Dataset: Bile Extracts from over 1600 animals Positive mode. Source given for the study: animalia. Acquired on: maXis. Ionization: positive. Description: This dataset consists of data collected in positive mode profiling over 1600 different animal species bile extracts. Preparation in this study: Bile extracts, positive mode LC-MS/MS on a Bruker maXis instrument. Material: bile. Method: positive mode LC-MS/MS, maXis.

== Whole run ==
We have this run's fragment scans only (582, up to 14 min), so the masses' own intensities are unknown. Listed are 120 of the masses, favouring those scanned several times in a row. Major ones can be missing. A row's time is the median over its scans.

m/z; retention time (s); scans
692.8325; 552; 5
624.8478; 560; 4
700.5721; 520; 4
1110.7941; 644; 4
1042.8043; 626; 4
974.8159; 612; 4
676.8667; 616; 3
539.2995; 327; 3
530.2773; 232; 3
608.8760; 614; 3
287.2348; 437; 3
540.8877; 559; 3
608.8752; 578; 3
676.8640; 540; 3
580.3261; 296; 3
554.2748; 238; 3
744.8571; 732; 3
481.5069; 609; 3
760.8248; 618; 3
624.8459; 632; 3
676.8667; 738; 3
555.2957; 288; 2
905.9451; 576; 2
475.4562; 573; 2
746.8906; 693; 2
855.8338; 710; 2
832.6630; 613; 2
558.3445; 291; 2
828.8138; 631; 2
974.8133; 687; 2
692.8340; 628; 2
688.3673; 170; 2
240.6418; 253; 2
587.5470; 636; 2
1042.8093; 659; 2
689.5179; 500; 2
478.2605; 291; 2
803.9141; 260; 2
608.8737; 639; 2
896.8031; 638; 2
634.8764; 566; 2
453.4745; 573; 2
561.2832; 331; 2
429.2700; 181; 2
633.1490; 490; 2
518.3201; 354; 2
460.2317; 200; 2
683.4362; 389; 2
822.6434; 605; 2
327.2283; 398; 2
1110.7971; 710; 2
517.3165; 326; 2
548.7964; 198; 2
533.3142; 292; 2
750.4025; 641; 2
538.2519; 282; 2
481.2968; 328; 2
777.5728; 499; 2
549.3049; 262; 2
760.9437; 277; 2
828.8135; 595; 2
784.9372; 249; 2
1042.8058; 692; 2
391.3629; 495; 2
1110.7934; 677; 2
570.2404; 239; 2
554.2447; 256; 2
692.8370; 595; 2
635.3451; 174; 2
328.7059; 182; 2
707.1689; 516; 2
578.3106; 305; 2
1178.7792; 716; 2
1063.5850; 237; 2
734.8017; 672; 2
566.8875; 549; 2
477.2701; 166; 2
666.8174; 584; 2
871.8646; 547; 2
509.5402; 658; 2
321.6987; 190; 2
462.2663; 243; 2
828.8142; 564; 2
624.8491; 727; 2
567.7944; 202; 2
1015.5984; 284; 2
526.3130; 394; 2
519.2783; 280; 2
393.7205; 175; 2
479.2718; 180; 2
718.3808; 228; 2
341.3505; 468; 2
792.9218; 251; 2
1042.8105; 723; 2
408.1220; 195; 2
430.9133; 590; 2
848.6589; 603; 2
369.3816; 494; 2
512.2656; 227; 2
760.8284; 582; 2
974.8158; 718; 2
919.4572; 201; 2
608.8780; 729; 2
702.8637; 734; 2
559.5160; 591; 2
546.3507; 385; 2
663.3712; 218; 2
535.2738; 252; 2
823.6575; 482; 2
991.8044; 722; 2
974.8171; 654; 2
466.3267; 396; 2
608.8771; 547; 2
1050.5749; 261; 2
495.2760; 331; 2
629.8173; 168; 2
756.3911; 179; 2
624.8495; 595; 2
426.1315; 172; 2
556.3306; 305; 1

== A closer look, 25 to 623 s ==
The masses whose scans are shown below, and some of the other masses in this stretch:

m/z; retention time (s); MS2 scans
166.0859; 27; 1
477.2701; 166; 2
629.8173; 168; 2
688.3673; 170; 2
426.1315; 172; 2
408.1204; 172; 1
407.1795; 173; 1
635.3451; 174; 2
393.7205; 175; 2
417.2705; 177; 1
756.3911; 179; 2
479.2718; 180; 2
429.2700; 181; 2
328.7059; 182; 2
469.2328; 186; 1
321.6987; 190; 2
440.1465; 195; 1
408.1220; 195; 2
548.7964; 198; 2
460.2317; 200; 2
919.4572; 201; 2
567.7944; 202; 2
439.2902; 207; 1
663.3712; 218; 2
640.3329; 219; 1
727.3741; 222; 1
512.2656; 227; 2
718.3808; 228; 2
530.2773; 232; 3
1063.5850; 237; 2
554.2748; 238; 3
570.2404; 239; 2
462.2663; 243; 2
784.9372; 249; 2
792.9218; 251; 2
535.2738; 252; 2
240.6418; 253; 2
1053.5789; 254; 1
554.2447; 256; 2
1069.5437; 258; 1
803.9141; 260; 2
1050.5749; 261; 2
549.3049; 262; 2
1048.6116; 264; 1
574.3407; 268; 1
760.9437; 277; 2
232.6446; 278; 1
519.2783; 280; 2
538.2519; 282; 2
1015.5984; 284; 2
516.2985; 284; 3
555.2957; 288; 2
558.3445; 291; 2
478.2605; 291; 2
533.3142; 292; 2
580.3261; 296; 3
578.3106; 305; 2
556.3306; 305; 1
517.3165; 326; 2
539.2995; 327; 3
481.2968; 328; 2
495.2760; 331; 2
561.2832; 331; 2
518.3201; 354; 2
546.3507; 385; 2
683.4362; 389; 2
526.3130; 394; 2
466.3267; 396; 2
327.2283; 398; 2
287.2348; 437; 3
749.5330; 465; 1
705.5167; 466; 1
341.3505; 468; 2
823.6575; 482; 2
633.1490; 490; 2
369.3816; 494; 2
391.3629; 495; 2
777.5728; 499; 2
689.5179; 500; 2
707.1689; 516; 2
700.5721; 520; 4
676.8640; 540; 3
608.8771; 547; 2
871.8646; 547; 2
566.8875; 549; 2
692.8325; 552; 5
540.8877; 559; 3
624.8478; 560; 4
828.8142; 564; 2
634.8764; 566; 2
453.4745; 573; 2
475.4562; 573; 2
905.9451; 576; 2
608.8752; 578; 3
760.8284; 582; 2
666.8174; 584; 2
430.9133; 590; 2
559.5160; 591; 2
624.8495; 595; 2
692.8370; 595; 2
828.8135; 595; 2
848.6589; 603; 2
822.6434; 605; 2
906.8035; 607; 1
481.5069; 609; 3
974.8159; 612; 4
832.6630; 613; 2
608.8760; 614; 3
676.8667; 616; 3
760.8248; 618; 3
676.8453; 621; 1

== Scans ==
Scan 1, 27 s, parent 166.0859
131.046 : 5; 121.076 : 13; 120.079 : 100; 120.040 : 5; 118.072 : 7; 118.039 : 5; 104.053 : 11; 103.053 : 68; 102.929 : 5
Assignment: Best ion formula, uncertain: C9H12NO2+. This scan alone may not settle the call.

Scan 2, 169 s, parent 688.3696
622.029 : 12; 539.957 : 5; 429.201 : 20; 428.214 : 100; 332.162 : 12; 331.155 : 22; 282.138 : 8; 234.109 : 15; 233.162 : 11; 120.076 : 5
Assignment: Best ion formula, uncertain: C38H50N5O7+.
Assigned peaks:
- 429.201 C23H29N2O6+
- 120.076 C3H10N3O2+

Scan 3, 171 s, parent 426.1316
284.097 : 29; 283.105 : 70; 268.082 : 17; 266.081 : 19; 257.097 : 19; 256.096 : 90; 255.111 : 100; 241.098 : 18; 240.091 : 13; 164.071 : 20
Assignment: Tentative formulas, best first: C18H24N3O7S+, score 0.22.

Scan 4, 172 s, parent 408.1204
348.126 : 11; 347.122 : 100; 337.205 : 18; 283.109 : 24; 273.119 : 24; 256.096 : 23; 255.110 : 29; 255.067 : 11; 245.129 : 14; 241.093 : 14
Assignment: Tentative formulas, best first: C16H21F3N3O4S+, score 0.78; C18H22N3O6S+, score 0.21. If right, neutral C16H20F3N3O4S, [M+H]+. If C16H21F3N3O4S+: assigned ions: 273.119 C13H16F3N2O+, 255.110 C13H14F3N2+, 241.093 C12H12F3N2+.

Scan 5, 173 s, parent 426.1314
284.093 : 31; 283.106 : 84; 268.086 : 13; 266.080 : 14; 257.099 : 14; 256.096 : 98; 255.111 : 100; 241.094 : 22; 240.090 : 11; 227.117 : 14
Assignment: Tentative formulas, best first: C18H24N3O7S+, score 0.42.

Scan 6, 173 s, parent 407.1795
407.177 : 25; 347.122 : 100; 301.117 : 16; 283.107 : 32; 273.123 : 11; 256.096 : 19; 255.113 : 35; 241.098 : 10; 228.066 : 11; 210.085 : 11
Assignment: Tentative formulas, best first: C20H27N2O7+, score 0.67. If right, neutral C20H26N2O7, [M+H]+. If C20H27N2O7+: fragments: 347.122 C17H19N2O6+, 301.117 C16H17N2O4+, 273.123 C15H17N2O3+, 256.096 C15H14NO3+, 255.113 C15H15N2O2+, 241.098 C14H13N2O2+, 228.066 C13H10NO3+.

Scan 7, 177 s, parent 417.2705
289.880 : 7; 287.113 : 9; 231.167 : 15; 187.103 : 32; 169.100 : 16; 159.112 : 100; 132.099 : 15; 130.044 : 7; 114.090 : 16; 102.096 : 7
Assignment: Best ion formula, uncertain: C19H37N4O6+.
Assigned peaks:
- 169.100 C13H13+
- 159.112 C7H15N2O2+

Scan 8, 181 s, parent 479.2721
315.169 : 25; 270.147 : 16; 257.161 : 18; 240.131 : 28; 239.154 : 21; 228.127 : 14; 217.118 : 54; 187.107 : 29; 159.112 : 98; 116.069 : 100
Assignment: Low-mass fragments fit 116.069 C5H10NO2+.

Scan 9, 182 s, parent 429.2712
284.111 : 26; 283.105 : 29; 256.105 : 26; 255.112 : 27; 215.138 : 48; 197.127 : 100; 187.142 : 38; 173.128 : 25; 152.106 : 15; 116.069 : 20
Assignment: Best ion formula, uncertain: C20H37N4O6+. This scan alone may not settle the call.
Assigned peaks:
- 215.138 C10H19N2O3+
- 197.127 C10H17N2O2+
- 173.128 C8H17N2O2+
- 152.106 C9H14NO+

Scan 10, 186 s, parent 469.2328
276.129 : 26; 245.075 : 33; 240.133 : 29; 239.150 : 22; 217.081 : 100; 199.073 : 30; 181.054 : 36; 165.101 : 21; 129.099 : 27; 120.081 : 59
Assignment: Low-mass fragments fit 120.081 C8H10N+.

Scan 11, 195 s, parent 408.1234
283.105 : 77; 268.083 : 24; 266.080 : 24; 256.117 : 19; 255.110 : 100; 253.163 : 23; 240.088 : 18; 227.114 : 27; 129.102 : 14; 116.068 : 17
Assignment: C18H22N3O6S+; most likely C18H21N3O6S as [M+H]+. No structure assigned.
Assigned peaks:
- 129.102 C6H13N2O+

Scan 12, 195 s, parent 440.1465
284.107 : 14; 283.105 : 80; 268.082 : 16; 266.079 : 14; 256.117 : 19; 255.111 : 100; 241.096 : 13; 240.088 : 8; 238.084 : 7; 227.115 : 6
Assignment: Tentative formulas, best first: C19H26N3O7S+, score 0.21.

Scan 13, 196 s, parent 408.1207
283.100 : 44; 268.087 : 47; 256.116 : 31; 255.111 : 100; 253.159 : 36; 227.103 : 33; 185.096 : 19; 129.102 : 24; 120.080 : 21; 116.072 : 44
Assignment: C18H22N3O6S+; most likely C18H21N3O6S as [M+H]+. No structure assigned. This scan alone may not settle the call.
Assigned peaks:
- 283.100 C14H19O4S+ loss of C4H3N3O2
- 255.111 C15H15N2O2+ loss of C3H7NO4S
- 227.103 C10H15N2O4+ loss of C8H7NO2S
- 185.096 C13H13O+
- 129.102 C6H13N2O+
- 120.080 C8H10N+

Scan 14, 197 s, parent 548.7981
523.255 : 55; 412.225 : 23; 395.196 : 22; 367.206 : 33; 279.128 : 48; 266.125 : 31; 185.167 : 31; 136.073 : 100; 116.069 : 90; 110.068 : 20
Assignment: Low-mass fragments fit 116.069 C5H10NO2+.

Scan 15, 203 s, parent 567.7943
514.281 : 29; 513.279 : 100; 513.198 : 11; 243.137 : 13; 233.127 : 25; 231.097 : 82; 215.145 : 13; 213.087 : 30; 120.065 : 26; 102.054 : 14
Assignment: Low-mass fragments fit 120.065 C4H10NO3+, 102.054 C4H8NO2+.

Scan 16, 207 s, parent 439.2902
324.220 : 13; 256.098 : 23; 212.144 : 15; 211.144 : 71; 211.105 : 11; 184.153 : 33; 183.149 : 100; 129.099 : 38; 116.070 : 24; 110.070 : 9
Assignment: Best ion formula, uncertain: C22H39N4O5+.
Assigned peaks:
- 212.144 C15H18N+
- 211.144 C11H19N2O2+
- 183.149 C10H19N2O+
- 116.070 C5H10NO2+
- 110.070 C5H8N3+

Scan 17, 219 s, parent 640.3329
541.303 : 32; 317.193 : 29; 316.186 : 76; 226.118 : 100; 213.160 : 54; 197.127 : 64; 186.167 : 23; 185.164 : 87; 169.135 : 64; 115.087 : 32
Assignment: Low-mass fragments fit 169.135 C9H17N2O+, 115.087 C5H11N2O+.

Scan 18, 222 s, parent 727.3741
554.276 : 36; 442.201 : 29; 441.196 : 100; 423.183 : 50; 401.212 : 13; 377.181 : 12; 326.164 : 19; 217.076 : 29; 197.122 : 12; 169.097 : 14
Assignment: Not annotated.

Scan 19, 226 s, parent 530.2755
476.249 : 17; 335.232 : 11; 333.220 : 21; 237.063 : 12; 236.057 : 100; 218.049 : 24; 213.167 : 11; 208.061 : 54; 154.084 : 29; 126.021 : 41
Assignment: Best ion formula, uncertain: C26H44NO8S+. Class: Steroids and steroid derivatives.
Assigned peaks:
- 476.249 C26H38NO5S+ loss of 3 H2O
- 333.220 C24H29O+
- 218.049 C8H12NO4S+
- 213.167 C13H25S+
- 208.061 C10H10NO4+
- 126.021 C2H8NO3S+

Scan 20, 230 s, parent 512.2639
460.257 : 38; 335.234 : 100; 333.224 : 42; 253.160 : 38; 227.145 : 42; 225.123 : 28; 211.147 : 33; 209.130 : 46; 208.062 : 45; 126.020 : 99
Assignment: C26H42NO7S+; most likely C26H41NO7S as [M+H]+. No structure assigned. Class: Steroids and steroid derivatives. This scan alone may not settle the call.
Assigned peaks:
- 335.234 C24H31O+
- 227.145 C13H23OS+
- 211.147 C16H19+
- 208.062 C7H14NO4S+
Structure candidates for C26H41NO7S [M+H]+, most likely first:
- CC(CCC(=O)NCCS(=O)(=O)O)C1CCC2C3C(=O)CC4CC(O)CCC4(C)C3CC(=O)C12C (in silico) (10%)
- something else (90%)

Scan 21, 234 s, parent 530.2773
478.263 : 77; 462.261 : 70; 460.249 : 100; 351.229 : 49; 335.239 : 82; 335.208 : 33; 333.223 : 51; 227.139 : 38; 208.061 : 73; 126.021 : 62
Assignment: Best ion formula, uncertain: C26H44NO8S+. Class: Steroids and steroid derivatives.
Assigned peaks:
- 351.229 C24H31O2+
- 335.208 C16H31O7+ loss of C10H13NOS
- 208.061 C10H10NO4+
- 126.021 C2H8NO3S+

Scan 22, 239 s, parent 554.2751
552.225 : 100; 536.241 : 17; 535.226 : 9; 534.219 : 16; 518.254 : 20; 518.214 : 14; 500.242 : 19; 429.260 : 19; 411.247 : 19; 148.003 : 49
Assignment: C26H45NNaO8S+; most likely C26H45NO8S as [M+Na]+. No structure assigned. Class: Steroids and steroid derivatives.
Assigned peaks:
- 429.260 C24H38NaO5+ loss of C2H7NO3S

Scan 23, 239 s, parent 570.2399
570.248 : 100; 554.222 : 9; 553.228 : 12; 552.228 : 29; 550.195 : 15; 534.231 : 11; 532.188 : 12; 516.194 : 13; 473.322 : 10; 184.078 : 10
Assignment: Precursor loses H2O to 552.228.

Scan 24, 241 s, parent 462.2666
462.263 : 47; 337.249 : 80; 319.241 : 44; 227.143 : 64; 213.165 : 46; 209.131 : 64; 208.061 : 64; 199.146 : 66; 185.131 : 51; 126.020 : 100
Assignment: Best ion formula, uncertain: C26H40NO4S+.
Assigned peaks:
- 462.263 C26H40NO4S+ (precursor)
- 337.249 C24H33O+ loss of C2H7NO3S
- 319.241 C24H31+
- 227.143 C16H19O+
- 213.165 C16H21+
- 209.131 C16H17+
- 208.061 C10H10NO4+
- 199.146 C15H19+
- 185.131 C14H17+

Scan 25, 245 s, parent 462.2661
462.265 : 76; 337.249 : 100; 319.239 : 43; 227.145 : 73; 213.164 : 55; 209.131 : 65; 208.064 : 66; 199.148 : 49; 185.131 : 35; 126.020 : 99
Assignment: Best ion formula, uncertain: C26H40NO4S+.
Assigned peaks:
- 462.265 C26H40NO4S+ (precursor)
- 337.249 C24H33O+ loss of C2H7NO3S
- 319.239 C24H31+
- 227.145 C13H23OS+
- 213.164 C16H21+
- 209.131 C16H17+
- 208.064 C7H14NO4S+
- 199.148 C15H19+
- 185.131 C14H17+
- 126.020 C5H4NO3+

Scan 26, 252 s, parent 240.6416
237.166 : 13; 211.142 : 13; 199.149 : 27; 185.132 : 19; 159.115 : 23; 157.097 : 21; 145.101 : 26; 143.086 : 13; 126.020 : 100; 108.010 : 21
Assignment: Not annotated.

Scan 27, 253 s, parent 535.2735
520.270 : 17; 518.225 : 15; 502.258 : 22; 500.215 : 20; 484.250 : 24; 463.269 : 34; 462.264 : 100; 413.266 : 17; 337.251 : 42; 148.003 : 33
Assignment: Best ion formula, uncertain: C27H44NaO7S+. This ion alone may not settle the call.

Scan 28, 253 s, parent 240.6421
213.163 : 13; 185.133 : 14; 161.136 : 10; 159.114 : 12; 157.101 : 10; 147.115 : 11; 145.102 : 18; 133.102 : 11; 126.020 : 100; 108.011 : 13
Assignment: Unassigned.

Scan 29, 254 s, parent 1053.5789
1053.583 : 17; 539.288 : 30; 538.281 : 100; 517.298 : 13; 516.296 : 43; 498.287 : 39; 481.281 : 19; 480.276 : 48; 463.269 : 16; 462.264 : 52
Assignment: Ion formula C52H90N2NaO14S2+; adduct and structure open. Class: Steroids and steroid derivatives.

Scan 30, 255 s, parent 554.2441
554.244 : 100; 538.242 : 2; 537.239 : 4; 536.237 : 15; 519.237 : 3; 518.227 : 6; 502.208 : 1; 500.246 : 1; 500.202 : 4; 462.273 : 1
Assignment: Best ion formula, uncertain: C29H36N3O8+. This scan alone may not settle the call.
Assigned peaks:
- 554.244 C29H36N3O8+ (precursor)
- 536.237 C29H34N3O7+ loss of H2O
- 518.227 C29H32N3O6+ loss of 2 H2O
- 500.202 C25H30N3O8+ loss of C4H6

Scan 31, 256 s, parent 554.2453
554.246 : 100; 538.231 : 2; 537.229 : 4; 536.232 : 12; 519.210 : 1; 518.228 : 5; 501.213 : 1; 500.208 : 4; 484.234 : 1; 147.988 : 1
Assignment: Best ion formula, uncertain: C29H36N3O8+. This scan alone may not settle the call.

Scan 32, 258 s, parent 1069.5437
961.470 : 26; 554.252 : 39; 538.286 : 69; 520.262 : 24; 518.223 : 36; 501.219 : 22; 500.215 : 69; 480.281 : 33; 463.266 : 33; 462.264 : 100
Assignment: Best ion formula, uncertain: C52H90KN2O14S2+. This ion alone may not settle the call.

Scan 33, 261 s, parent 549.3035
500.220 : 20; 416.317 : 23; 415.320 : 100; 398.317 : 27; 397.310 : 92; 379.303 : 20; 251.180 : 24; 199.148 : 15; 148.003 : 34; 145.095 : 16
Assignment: Best ion formula, uncertain: C27H49O9S+. This scan alone may not settle the call.

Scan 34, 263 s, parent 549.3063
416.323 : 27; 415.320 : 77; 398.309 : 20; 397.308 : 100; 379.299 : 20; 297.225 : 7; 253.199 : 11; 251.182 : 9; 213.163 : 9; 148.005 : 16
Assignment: Ion formula C27H49O9S+; adduct and structure open. This scan alone may not settle the call. Much of the strong signal is not assigned to this ion.

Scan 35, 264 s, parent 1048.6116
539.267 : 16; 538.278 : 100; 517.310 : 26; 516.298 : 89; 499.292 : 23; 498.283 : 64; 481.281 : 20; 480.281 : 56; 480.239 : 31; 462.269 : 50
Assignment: Ion formula C52H94N3O14S2+; adduct and structure open. This ion alone may not settle the call.

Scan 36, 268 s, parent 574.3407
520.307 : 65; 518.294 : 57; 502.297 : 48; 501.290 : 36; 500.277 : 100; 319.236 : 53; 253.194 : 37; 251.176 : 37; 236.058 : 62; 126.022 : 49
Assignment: Likely CC(CCC(O)C(C)C(=O)NCCS(=O)(=O)O)C1CCC2C3C(O)CC4CC(O)CCC4(C)C3CC(O)C12C or a close isomer (C29H51NO8S, [M+H]+). Class: Steroids and steroid derivatives.
Assigned peaks:
- 520.307 C29H46NO5S+ loss of 3 H2O
- 502.297 C29H44NO4S+
- 253.194 C19H25+
- 236.058 C8H14NO5S+
- 126.022 C2H8NO3S+
Structure candidates for C29H51NO8S [M+H]+, most likely first:
- CC(CCC(O)C(C)C(=O)NCCS(=O)(=O)O)C1CCC2C3C(O)CC4CC(O)CCC4(C)C3CC(O)C12C (15%)
- something else (85%)

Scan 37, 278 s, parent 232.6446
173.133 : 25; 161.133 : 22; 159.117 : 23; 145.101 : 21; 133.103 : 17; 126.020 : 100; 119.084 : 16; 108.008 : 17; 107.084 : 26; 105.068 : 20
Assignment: No confident match or formula.

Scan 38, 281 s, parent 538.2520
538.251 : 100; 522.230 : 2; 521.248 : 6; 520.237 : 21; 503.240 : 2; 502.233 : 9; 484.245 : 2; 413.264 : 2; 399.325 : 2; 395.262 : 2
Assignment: Precursor loses 2 H2O to 502.233. Tentative formulas, best first: C27H37N3NaO7+, score 0.16.

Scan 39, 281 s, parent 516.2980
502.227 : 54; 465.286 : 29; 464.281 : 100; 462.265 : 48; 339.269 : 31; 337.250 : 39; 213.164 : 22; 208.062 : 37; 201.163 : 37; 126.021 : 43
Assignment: Ion formula C26H46NO7S+; adduct and structure open. Class: Steroids and steroid derivatives.
Assigned peaks:
- 462.265 C26H40NO4S+ loss of 3 H2O
- 337.250 C24H33O+
- 213.164 C16H21+
- 208.062 C7H14NO4S+
- 201.163 C15H21+
- 126.021 C2H8NO3S+

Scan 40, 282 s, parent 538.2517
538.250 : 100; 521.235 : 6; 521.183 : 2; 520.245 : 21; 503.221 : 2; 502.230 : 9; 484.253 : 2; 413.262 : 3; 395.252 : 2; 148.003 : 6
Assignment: Precursor loses H2O to 520.245, 2 H2O to 502.230. Tentative formulas, best first: C27H35F3N3O5+, score 0.11.

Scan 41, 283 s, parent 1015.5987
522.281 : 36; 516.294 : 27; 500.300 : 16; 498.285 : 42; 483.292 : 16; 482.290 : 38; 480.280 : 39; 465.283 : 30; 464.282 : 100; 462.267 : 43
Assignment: Best ion formula, uncertain: C54H88NaO16+. This ion alone may not settle the call.

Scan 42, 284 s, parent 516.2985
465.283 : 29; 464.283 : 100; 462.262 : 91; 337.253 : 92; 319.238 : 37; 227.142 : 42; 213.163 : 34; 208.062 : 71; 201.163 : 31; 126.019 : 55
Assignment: Ion formula C26H46NO7S+; adduct and structure open. Class: Steroids and steroid derivatives.
Assigned peaks:
- 465.283 C26H41O7+
- 227.142 C16H19O+
- 213.163 C16H21+
- 208.062 C10H10NO4+
- 201.163 C15H21+
- 126.019 C5H4NO3+

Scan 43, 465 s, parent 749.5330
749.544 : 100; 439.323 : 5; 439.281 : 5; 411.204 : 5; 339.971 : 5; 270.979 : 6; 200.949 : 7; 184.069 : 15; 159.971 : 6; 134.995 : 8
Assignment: Best ion formula, uncertain: C40H78O10P+. This ion alone may not settle the call.

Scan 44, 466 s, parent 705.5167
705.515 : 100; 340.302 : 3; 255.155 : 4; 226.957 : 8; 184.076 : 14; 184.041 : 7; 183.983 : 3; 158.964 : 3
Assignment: Best ion formula, uncertain: C37H74N2O8P+.

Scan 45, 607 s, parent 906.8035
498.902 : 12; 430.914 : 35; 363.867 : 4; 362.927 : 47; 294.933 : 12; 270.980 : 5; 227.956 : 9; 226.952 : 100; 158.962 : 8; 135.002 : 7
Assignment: Probably not a sample metabolite as such: salt cluster ion, C13H13O26Na14+.

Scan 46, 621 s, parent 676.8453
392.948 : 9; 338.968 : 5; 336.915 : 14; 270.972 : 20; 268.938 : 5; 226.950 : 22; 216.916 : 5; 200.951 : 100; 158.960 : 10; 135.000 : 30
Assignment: Reads as inorganic or metal-containing ion.

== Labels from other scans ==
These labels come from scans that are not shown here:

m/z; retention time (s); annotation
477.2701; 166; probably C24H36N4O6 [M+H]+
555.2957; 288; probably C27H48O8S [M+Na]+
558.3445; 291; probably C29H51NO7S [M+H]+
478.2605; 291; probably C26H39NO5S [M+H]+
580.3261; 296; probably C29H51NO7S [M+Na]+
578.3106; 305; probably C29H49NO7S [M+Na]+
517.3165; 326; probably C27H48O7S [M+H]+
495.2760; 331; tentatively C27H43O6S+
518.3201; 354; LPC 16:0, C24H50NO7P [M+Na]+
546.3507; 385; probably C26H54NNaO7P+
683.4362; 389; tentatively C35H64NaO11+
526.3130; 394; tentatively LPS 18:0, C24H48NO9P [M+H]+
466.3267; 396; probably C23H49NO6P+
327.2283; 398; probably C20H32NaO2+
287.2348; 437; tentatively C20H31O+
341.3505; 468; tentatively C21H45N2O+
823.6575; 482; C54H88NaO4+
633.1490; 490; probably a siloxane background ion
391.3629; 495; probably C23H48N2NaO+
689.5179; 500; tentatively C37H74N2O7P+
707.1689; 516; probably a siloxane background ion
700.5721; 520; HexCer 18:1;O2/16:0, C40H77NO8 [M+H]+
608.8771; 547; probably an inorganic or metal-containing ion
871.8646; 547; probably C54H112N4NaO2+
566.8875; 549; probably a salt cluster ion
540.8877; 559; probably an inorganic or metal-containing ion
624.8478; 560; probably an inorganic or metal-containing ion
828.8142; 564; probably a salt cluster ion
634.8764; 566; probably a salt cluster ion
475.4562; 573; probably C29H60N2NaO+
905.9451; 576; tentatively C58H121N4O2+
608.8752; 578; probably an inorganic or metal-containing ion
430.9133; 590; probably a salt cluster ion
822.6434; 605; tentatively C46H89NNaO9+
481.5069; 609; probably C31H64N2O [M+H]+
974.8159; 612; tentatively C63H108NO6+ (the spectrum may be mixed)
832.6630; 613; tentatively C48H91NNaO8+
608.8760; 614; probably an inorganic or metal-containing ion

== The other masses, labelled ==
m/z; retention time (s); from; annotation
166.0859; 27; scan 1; tentatively C9H12NO2+
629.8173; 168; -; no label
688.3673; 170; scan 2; tentatively C38H50N5O7+
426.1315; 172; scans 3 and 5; no label
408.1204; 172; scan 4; no label
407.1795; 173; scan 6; no label
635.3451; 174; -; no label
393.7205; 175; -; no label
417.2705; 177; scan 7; tentatively C19H37N4O6+
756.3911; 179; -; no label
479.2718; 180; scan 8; no label
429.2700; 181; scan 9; tentatively C20H37N4O6+
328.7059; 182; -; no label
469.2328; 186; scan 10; no label
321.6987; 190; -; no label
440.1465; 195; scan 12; no label
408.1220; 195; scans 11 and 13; probably C18H21N3O6S [M+H]+
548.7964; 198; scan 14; no label
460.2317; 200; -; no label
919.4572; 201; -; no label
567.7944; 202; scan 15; no label
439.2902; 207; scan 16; tentatively C22H39N4O5+
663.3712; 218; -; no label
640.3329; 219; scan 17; no label
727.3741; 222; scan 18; no label
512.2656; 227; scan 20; probably C26H41NO7S [M+H]+
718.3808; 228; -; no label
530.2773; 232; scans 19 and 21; tentatively C26H44NO8S+
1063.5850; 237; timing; probably [2M+H]+ of the molecule that gives 554.2748 (C26H45NO8S)
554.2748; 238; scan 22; probably C26H45NO8S [M+Na]+
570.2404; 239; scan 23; no label
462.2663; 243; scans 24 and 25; tentatively C26H40NO4S+
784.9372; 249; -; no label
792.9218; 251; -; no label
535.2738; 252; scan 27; tentatively C27H44NaO7S+
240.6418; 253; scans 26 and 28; no label
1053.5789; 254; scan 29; C52H90N2NaO14S2+
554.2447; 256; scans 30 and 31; tentatively C29H36N3O8+
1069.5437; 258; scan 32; tentatively C52H90KN2O14S2+
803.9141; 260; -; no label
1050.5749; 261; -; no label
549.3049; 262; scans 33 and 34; tentatively C27H49O9S+
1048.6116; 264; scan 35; probably C52H94N3O14S2+
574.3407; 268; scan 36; likely CC(CCC(O)C(C)C(=O)NCCS(=O)(=O)O)C1CCC2C3C(O)CC4CC(O)CCC4(C)C3CC(O)C12C or an isomer, C29H51NO8S [M+H]+
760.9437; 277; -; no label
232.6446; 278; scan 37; no label
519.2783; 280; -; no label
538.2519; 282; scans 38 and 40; no label
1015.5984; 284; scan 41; tentatively C54H88NaO16+
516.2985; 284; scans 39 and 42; C26H46NO7S+
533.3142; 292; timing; probably [M+H]+ of the molecule that gives 555.2957 (C27H48O8S)
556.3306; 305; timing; probably [M+H]+ of the molecule that gives 578.3106 (C29H49NO7S)
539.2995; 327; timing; probably [M+Na]+ of the molecule that gives 517.3165 (C27H48O7S)
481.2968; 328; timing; probably [M+H-2H2O]+ of the molecule that gives 517.3165 (C27H48O7S)
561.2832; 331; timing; probably [M+2Na-H]+ of the molecule that gives 517.3165 (C27H48O7S)
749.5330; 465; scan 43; tentatively C40H78O10P+
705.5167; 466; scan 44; tentatively C37H74N2O8P+
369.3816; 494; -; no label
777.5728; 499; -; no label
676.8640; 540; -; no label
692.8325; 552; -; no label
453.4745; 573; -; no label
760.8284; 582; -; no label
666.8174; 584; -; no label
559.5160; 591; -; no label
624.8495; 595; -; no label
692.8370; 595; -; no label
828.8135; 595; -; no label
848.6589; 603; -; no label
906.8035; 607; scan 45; probably a salt cluster ion
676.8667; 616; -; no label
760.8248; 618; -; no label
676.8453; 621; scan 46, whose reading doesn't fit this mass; no label

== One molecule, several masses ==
- At 238 s, 2 masses probably come from one molecule, C26H45NO8S: 554.2748 [M+Na]+ and 1063.5850 [2M+H]+.
- At 288 s, 2 masses probably come from one molecule, C27H48O8S: 555.2957 [M+Na]+ and 533.3142 [M+H]+.
- At 305 s, 2 masses probably come from one molecule, C29H49NO7S: 578.3106 [M+Na]+ and 556.3306 [M+H]+.
- At 326 s, 4 masses probably come from one molecule, C27H48O7S: 517.3165 [M+H]+, 539.2995 [M+Na]+, 481.2968 [M+H-2H2O]+ and 561.2832 [M+2Na-H]+.